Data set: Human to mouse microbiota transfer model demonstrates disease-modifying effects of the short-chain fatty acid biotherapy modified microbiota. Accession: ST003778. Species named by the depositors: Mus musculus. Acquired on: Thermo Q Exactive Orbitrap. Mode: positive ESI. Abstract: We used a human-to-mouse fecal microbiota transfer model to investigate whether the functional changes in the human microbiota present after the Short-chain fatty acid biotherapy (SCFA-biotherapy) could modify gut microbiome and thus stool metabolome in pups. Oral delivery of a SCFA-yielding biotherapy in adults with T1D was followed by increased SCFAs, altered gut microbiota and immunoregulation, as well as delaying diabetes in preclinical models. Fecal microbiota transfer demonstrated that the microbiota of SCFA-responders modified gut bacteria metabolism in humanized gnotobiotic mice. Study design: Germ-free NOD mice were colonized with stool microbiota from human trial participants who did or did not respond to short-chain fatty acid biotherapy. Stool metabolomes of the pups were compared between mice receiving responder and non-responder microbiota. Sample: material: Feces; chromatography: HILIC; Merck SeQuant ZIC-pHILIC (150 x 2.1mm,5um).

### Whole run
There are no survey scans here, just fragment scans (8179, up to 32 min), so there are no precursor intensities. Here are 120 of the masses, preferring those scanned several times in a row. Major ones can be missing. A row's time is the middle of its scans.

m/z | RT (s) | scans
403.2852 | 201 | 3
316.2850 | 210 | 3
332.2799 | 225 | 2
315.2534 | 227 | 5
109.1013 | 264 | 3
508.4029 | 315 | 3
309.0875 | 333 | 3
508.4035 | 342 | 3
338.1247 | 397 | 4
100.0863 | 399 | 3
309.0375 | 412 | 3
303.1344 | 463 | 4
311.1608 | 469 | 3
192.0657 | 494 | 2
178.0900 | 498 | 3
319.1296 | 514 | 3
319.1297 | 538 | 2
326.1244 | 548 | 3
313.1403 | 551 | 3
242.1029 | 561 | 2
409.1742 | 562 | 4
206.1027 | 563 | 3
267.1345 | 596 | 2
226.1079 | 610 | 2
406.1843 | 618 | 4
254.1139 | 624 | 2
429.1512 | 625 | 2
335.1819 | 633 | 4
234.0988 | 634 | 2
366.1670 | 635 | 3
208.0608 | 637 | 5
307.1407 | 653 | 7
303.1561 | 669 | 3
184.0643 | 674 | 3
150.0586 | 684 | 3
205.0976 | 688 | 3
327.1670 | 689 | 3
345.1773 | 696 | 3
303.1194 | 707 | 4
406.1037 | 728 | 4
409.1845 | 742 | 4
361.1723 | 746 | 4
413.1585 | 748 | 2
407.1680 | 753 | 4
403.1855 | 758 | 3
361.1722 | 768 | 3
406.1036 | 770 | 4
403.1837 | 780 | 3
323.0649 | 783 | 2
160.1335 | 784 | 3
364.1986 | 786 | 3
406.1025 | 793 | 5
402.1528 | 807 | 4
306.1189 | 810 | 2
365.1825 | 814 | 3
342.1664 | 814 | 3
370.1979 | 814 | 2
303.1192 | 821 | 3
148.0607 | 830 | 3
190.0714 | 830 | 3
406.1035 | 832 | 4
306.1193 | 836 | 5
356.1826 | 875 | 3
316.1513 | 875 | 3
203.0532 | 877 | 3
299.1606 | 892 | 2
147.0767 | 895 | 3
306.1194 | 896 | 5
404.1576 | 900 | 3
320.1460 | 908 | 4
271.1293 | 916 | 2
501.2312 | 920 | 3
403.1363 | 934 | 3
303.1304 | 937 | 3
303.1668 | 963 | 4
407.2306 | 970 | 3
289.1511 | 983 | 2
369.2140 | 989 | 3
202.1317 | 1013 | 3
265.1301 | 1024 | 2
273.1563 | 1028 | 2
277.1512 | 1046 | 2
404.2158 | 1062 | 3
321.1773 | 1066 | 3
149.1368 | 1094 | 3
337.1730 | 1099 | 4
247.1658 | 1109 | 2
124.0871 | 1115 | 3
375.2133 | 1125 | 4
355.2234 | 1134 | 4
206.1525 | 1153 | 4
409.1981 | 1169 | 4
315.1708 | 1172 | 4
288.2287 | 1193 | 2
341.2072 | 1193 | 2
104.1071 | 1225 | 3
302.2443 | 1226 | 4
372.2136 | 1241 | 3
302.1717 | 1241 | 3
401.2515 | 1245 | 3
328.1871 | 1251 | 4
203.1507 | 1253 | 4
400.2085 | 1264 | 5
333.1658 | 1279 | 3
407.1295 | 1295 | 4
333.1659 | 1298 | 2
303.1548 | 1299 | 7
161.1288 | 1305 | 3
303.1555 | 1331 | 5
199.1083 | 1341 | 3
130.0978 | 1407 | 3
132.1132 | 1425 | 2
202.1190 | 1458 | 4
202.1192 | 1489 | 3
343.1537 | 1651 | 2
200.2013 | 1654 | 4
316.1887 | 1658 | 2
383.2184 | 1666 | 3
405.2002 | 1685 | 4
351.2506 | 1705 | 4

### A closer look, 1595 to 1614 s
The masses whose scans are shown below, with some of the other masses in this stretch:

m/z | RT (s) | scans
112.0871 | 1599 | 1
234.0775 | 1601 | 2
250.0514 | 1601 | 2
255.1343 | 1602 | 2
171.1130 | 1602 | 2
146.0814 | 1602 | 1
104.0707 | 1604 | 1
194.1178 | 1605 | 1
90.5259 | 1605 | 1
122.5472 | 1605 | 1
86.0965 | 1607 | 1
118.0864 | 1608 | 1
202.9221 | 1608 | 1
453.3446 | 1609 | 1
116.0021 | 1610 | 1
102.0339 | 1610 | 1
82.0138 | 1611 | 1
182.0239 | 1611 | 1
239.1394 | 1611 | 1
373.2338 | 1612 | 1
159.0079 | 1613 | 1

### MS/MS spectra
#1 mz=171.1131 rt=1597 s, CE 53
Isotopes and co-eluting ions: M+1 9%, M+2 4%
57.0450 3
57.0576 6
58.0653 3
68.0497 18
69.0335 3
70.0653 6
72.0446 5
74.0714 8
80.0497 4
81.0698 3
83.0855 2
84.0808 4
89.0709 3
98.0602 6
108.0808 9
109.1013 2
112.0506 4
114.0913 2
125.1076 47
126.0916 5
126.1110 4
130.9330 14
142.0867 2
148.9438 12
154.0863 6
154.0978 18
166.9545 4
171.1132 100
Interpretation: Composition C8H15N2O2+; not identified further. Class: Carboxylic acids and derivatives.
Fragment ions:
- 57.0450: C2H5N2+ (C6H10O2 lost)
- 58.0653: C3H8N+ (C5H7NO2 lost)
- 68.0497: C4H6N+ (C4H9NO2 lost)
- 69.0335: C4H5O+ (C4H10N2O lost)
- 70.0653: C4H8N+ (C4H7NO2 lost)
- 72.0446: C3H6NO+ (C5H9NO lost)
- 80.0497: C5H6N+ (C3H9NO2 lost)
- 81.0698: C6H9+ (C2H6N2O2 lost)
- 83.0855: C6H11+ (C2H4N2O2 lost)
- 84.0808: C5H10N+ (C3H5NO2 lost)
- 89.0709: C3H9N2O+ (C5H6O lost)
- 98.0602: C5H8NO+ (C3H7NO lost)
- 108.0808: C7H10N+ (CH5NO2 lost)
- 114.0913: C6H12NO+ (C2H3NO lost)
- 125.1076: C7H13N2+ (CH2O2 lost)
- 126.0916: C7H12NO+ (CH3NO lost)
- 142.0867: C7H12NO2+ (CH3N lost)
- 154.0863: C8H12NO2+ (NH3 lost)
- 171.1132: C8H15N2O2+ (precursor)

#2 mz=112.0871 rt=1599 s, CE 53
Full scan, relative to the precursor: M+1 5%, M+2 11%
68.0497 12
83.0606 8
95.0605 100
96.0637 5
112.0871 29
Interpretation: Tentatively Histamine, NCCc1c[nH]cn1 (C5H9N3, [M+H]+). Class: Organonitrogen compounds.
Fragment ions:
- 68.0497: C4H6N+ (CH4N2 lost)
- 83.0606: C4H7N2+ (CH3N lost)
- 95.0605: C5H7N2+ (NH3 lost)
- 112.0871: C5H10N3+ (precursor)
Structure candidates for C5H9N3 [M+H]+, most likely first:
- 60% Histamine, NCCc1c[nH]cn1
- 40% other

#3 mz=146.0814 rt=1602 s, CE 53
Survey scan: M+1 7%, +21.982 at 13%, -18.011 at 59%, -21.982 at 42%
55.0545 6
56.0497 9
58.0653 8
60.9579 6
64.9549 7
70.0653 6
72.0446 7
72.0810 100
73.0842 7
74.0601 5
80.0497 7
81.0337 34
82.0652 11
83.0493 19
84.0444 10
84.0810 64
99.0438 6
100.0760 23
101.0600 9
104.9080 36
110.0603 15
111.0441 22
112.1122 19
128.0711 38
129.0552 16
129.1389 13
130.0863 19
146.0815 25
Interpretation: Tentative composition C6H12NO3+.
Fragment ions:
- 55.0545: C4H7+ (C2H5NO3 lost)
- 56.0497: C3H6N+ (C3H6O3 lost)
- 58.0653: C3H8N+ (C3H4O3 lost)
- 70.0653: C4H8N+ (C2H4O3 lost)
- 72.0446: C3H6NO+ (C3H6O2 lost)
- 72.0810: C4H10N+ (C2H2O3 lost)
- 74.0601: C3H8NO+ (C3H4O2 lost)
- 80.0497: C5H6N+
- 81.0337: C5H5O+
- 82.0652: C5H8N+ (CH2O2 + H2O lost)
- 83.0493: C5H7O+ (CH5NO2 lost)
- 84.0444: C4H6NO+ (C2H6O2 lost)
- 84.0810: C5H10N+ (CH2O3 lost)
- 99.0438: C5H7O2+ (CH5NO lost)
- 100.0760: C5H10NO+ (CH2O2 lost)
- 101.0600: C5H9O2+ (CH3NO lost)
- 110.0603: C6H8NO+ (2 H2O lost)
- 111.0441: C6H7O2+ (H2O + NH3 lost)
- 128.0711: C6H10NO2+ (H2O lost)
- 129.0552: C6H9O3+ (NH3 lost)
- 146.0815: C6H12NO3+ (precursor)

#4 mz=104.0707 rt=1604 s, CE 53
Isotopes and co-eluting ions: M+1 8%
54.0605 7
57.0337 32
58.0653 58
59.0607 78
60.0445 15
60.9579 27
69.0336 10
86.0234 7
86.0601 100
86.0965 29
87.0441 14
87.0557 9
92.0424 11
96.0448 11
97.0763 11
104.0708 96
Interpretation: Ion C4H10NO2+, likely [M+H]+ of C4H9NO2; structure open.
Fragment ions:
- 57.0337: C3H5O+ (CH5NO lost)
- 58.0653: C3H8N+ (CH2O2 lost)
- 60.0445: C2H6NO+ (C2H4O lost)
- 69.0336: C4H5O+ (H2O + NH3 lost)
- 86.0601: C4H8NO+ (H2O lost)
- 87.0441: C4H7O2+ (NH3 lost)
- 104.0708: C4H10NO2+ (precursor)

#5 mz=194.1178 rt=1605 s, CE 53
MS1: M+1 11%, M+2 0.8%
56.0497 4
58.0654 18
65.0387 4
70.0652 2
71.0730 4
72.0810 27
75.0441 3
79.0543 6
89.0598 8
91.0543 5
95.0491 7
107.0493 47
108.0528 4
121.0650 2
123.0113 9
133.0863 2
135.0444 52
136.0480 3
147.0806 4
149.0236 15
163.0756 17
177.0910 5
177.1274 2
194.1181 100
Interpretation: Ion C11H16NO2+, likely [M+H]+ of C11H15NO2; structure open.
Fragment ions:
- 56.0497: C3H6N+ (C8H10O2 lost)
- 58.0654: C3H8N+ (C8H8O2 lost)
- 65.0387: C5H5+ (C6H11NO2 lost)
- 70.0652: C4H8N+ (C7H8O2 lost)
- 72.0810: C4H10N+ (C7H6O2 lost)
- 75.0441: C3H7O2+ (C8H9N lost)
- 79.0543: C6H7+ (C5H9NO2 lost)
- 91.0543: C7H7+ (C4H9NO2 lost)
- 95.0491: C6H7O+ (C5H9NO lost)
- 107.0493: C7H7O+ (C4H9NO lost)
- 135.0444: C8H7O2+ (C3H9N lost)
- 147.0806: C10H11O+ (CH5NO lost)
- 163.0756: C10H11O2+ (CH5N lost)
- 177.0910: C11H13O2+ (NH3 lost)
- 194.1181: C11H16NO2+ (precursor)
Structure candidates for C11H15NO2 [M+H]+, most likely first:
- 27% 3,4-Methylenedioxy-N-methylamphetamine (MDMA), CNC(C)Cc1ccc2c(c1)OCO2
- 73% other

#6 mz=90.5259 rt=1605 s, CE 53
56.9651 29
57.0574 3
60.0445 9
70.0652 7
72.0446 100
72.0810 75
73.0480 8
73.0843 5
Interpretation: No confident match or formula. The spectrum may be mixed.

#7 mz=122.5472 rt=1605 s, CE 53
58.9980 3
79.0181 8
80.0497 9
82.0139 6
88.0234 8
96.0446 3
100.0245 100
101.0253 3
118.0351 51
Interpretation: Unassigned. The spectrum may be mixed.

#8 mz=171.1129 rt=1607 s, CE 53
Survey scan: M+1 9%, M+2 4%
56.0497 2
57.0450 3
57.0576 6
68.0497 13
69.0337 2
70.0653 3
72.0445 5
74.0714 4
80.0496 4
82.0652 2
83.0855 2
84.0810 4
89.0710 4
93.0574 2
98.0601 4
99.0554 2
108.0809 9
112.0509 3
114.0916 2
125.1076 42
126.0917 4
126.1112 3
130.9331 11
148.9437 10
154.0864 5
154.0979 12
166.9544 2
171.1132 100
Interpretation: Composition C8H15N2O2+; not identified further. Class: Carboxylic acids and derivatives.
Fragment ions:
- 56.0497: C3H6N+ (C5H9NO2 lost)
- 57.0450: C2H5N2+ (C6H10O2 lost)
- 68.0497: C4H6N+ (C4H9NO2 lost)
- 69.0337: C4H5O+ (C4H10N2O lost)
- 70.0653: C4H8N+ (C4H7NO2 lost)
- 72.0445: C3H6NO+ (C5H9NO lost)
- 80.0496: C5H6N+ (C3H9NO2 lost)
- 82.0652: C5H8N+ (C3H7NO2 lost)
- 83.0855: C6H11+ (C2H4N2O2 lost)
- 84.0810: C5H10N+ (C3H5NO2 lost)
- 89.0710: C3H9N2O+ (C5H6O lost)
- 98.0601: C5H8NO+ (C3H7NO lost)
- 99.0554: C4H7N2O+ (C4H8O lost)
- 108.0809: C7H10N+ (CH5NO2 lost)
- 114.0916: C6H12NO+ (C2H3NO lost)
- 125.1076: C7H13N2+ (CH2O2 lost)
- 126.0917: C7H12NO+ (CH3NO lost)
- 154.0864: C8H12NO2+ (NH3 lost)
- 171.1132: C8H15N2O2+ (precursor)

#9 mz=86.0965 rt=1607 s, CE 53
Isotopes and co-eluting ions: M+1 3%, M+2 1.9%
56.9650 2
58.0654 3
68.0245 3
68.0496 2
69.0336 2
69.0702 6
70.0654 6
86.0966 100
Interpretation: Tentatively Piperidine, C1CCNCC1 (C5H11N, [M+H]+).
Fragment ions:
- 58.0654: C3H8N+ (C2H4 lost)
- 69.0702: C5H9+ (NH3 lost)
- 70.0654: C4H8N+ (CH4 lost)
- 86.0966: C5H12N+ (precursor)
Structure candidates for C5H11N [M+H]+, most likely first:
- 61% Piperidine, C1CCNCC1
- 10% Cyclopentylamine, NC1CCCC1
- 7% 1-methylpyrrolidine, CN1CCCC1
- 22% other

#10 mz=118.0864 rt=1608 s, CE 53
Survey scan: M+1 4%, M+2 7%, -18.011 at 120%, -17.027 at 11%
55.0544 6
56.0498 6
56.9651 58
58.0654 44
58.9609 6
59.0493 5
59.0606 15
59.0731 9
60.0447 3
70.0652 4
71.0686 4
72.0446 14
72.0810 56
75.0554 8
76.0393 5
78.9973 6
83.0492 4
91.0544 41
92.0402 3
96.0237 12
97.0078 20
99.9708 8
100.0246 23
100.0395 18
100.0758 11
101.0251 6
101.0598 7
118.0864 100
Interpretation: Composition C5H12NO2+; not identified further.

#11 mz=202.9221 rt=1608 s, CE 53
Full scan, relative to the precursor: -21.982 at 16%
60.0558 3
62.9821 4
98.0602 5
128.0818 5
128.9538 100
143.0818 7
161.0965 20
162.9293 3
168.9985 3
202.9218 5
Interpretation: Likely inorganic or metal-containing ion.

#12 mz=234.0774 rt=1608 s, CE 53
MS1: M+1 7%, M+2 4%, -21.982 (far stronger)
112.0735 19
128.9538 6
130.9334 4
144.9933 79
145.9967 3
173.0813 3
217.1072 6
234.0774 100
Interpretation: Tentatively C[N+](C)(CCO)CCCS(=O)(=O)[O-] (C7H17NO4S, [M+Na]+). Class: Organic sulfonic acids and derivatives.
Fragment ions:
- 112.0735: C4H11NNaO+ (C3H6O3S lost)
- 144.9933: C3H6NaO3S+ (C4H11NO lost)
- 234.0774: C7H17NNaO4S+ (precursor)
Structure candidates for C7H17NO4S [M+Na]+, most likely first:
- 58% C[N+](C)(CCO)CCCS(=O)(=O)[O-]
- 42% other

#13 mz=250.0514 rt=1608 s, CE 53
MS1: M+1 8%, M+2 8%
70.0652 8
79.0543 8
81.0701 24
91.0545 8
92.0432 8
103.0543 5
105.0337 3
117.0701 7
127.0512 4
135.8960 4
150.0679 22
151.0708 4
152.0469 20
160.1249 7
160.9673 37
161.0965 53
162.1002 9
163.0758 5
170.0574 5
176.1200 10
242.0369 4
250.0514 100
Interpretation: Low-mass fragments fit 103.0543 C8H7+, 79.0543 C6H7+, 70.0652 C4H8N+.

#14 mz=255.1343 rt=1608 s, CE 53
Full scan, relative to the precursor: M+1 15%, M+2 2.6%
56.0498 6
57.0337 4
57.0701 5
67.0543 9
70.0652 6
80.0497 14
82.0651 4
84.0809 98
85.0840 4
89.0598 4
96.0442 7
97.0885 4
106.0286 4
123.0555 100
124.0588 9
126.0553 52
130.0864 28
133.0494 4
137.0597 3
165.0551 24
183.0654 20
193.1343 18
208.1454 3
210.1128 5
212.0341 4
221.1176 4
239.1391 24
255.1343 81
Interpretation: Ion C12H19N2O4+, likely [M]+ of C12H19N2O4; structure open.
Fragment ions:
- 56.0498: C3H6N+ (C9H13NO4 lost)
- 57.0701: C4H9+ (C8H10N2O4 lost)
- 67.0543: C5H7+ (C7H12N2O4 lost)
- 70.0652: C4H8N+ (C8H11NO4 lost)
- 80.0497: C5H6N+ (C7H13NO4 lost)
- 84.0809: C5H10N+ (C7H9NO4 lost)
- 89.0598: C4H9O2+ (C8H10N2O2 lost)
- 96.0442: C5H6NO+ (C7H13NO3 lost)
- 123.0555: C6H7N2O+ (C6H12O3 lost)
- 126.0553: C6H8NO2+ (C6H11NO2 lost)
- 130.0864: C6H12NO2+ (C6H7NO2 lost)
- 165.0551: C9H9O3+ (C3H10N2O lost)
- 183.0654: C9H11O4+ (C3H8N2 lost)
- 193.1343: C11H17N2O+ (CH2O3 lost)
- 210.1128: C11H16NO3+ (CH3NO lost)
- 255.1343: C12H19N2O4+ (precursor)
Structure candidates, most likely first:
- 11% Pyridosine, Cc1cc(=O)c(O)cn1CCCCC(N)C(=O)O as [M+H]+
- 4% NC(CCCC[n+]1cc(O)cc(CO)c1)C(=O)O as [M]+
- 85% other

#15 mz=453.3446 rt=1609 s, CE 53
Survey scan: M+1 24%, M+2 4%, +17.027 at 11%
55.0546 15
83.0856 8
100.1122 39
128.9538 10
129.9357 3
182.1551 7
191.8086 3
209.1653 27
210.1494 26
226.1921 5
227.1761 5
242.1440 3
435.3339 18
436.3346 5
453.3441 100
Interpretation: Composition C24H45N4O4+; not identified further. Class: Lactams.
Fragment ions:
- 55.0546: C4H7+
- 83.0856: C6H11+
- 100.1122: C6H14N+
- 182.1551: C11H20NO+
- 209.1653: C12H21N2O+
- 210.1494: C12H20NO2+
- 226.1921: C12H24N3O+
- 227.1761: C12H23N2O2+
- 435.3339: C24H43N4O3+ (H2O lost)
- 453.3441: C24H45N4O4+ (precursor)

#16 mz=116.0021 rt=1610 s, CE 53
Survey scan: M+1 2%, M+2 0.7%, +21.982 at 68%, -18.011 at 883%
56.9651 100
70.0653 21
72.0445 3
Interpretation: Probably not a sample metabolite as such: calcium adduct ion, CaC2H6NO2+.

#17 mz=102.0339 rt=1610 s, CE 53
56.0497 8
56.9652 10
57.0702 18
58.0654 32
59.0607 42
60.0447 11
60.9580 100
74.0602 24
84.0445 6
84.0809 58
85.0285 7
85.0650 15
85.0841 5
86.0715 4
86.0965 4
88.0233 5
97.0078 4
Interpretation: Unknown. The spectrum may be mixed.

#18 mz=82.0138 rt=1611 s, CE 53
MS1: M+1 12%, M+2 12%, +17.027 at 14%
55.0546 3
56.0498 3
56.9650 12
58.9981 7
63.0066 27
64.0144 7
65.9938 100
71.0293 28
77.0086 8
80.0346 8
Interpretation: Probably not a sample metabolite as such: magnesium adduct ion, MgC2H4NO+.

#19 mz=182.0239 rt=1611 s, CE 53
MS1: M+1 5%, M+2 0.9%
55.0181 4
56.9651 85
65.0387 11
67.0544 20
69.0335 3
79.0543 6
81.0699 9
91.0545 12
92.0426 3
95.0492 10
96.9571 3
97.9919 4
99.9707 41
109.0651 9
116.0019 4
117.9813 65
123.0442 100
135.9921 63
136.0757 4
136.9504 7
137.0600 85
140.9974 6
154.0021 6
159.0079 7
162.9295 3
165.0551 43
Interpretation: No confident match or formula.

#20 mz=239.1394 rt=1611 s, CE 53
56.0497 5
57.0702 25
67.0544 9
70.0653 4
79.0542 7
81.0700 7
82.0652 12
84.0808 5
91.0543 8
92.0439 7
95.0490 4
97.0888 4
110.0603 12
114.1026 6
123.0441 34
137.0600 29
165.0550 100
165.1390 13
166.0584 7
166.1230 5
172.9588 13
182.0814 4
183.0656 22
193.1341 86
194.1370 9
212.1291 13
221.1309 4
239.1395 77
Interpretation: Composition C12H19N2O3+; not identified further.
Fragment ions:
- 56.0497: C3H6N+ (C9H13NO3 lost)
- 57.0702: C4H9+ (C8H10N2O3 lost)
- 67.0544: C5H7+ (C7H12N2O3 lost)
- 79.0542: C6H7+ (C6H12N2O3 lost)
- 81.0700: C6H9+ (C6H10N2O3 lost)
- 82.0652: C5H8N+ (C7H11NO3 lost)
- 84.0808: C5H10N+ (C7H9NO3 lost)
- 91.0543: C7H7+ (C5H12N2O3 lost)
- 95.0490: C6H7O+ (C6H12N2O2 lost)
- 110.0603: C6H8NO+ (C6H11NO2 lost)
- 123.0441: C7H7O2+ (C5H12N2O lost)
- 137.0600: C8H9O2+ (C4H10N2O lost)
- 165.0550: C9H9O3+ (C3H10N2 lost)
- 165.1390: C10H17N2+ (C2H2O3 lost)
- 166.1230: C10H16NO+ (C2H3NO2 lost)
- 193.1341: C11H17N2O+ (CH2O2 lost)
- 212.1291: C11H18NO3+ (HCN lost)
- 239.1395: C12H19N2O3+ (precursor)

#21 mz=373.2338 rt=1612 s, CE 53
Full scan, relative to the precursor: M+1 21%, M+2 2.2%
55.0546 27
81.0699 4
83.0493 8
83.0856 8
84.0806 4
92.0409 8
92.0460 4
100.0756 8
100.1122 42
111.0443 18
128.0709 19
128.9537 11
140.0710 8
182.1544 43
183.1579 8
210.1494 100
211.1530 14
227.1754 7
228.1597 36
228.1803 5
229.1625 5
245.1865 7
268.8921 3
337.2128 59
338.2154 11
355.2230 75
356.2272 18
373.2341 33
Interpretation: Ion C18H33N2O6+, likely [M+H]+ of C18H32N2O6; structure open.
Fragment ions:
- 55.0546: C4H7+
- 81.0699: C6H9+
- 83.0493: C5H7O+
- 83.0856: C6H11+
- 100.0756: C5H10NO+
- 100.1122: C6H14N+
- 111.0443: C6H7O2+
- 128.0709: C6H10NO2+
- 140.0710: C7H10NO2+
- 182.1544: C11H20NO+ (C7H13NO5 lost)
- 210.1494: C12H20NO2+ (C6H13NO4 lost)
- 227.1754: C12H23N2O2+ (C6H10O4 lost)
- 228.1597: C12H22NO3+ (C6H11NO3 lost)
- 245.1865: C12H25N2O3+ (C6H8O3 lost)
- 337.2128: C18H29N2O4+ (2 H2O lost)
- 355.2230: C18H31N2O5+ (H2O lost)
- 373.2341: C18H33N2O6+ (precursor)
Structure candidates for C18H32N2O6 [M+H]+, most likely first:
- 61% O=C(O)CCCCC(=O)NCCCCCCNC(=O)CCCCC(=O)O
- 39% other

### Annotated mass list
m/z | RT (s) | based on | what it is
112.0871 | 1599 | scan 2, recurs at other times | tentatively Histamine, C5H9N3 [M+H]+ (perhaps background, or a peak's tail)
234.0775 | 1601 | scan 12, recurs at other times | tentatively C[N+](C)(CCO)CCCS(=O)(=O)[O-], C7H17NO4S [M+Na]+, usually a lab contaminant (perhaps background, or a peak's tail)
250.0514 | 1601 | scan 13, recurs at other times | unlabelled (perhaps background, or a peak's tail)
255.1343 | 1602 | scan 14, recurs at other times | probably C12H19N2O4 [M]+ (perhaps background, or a peak's tail)
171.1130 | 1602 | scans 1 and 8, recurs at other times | C8H15N2O2+ (perhaps background, or a peak's tail)
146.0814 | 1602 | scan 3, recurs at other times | tentatively C6H12NO3+ (perhaps background, or a peak's tail)
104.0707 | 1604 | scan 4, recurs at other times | probably C4H9NO2 [M+H]+ (perhaps background, or a peak's tail)
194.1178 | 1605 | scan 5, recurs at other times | probably C11H15NO2 [M+H]+ (perhaps background, or a peak's tail)
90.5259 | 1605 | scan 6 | unlabelled
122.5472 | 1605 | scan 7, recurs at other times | unlabelled (perhaps background, or a peak's tail)
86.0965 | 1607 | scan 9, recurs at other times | tentatively Piperidine, C5H11N [M+H]+ (perhaps background, or a peak's tail)
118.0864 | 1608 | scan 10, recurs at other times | probably C5H12NO2+ (perhaps background, or a peak's tail)
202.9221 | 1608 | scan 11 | probably an inorganic or metal-containing ion
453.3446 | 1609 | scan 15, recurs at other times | C24H45N4O4+ (perhaps background, or a peak's tail)
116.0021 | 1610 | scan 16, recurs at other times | probably a calcium adduct ion (perhaps background, or a peak's tail)
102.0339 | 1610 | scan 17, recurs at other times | unlabelled (perhaps background, or a peak's tail)
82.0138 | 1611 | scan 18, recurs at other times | probably a magnesium adduct ion (perhaps background, or a peak's tail)
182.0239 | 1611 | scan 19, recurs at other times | unlabelled (perhaps background, or a peak's tail)
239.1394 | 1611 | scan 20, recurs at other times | C12H19N2O3+ (perhaps background, or a peak's tail)
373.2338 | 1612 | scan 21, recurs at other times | probably C18H32N2O6 [M+H]+ (perhaps background, or a peak's tail)
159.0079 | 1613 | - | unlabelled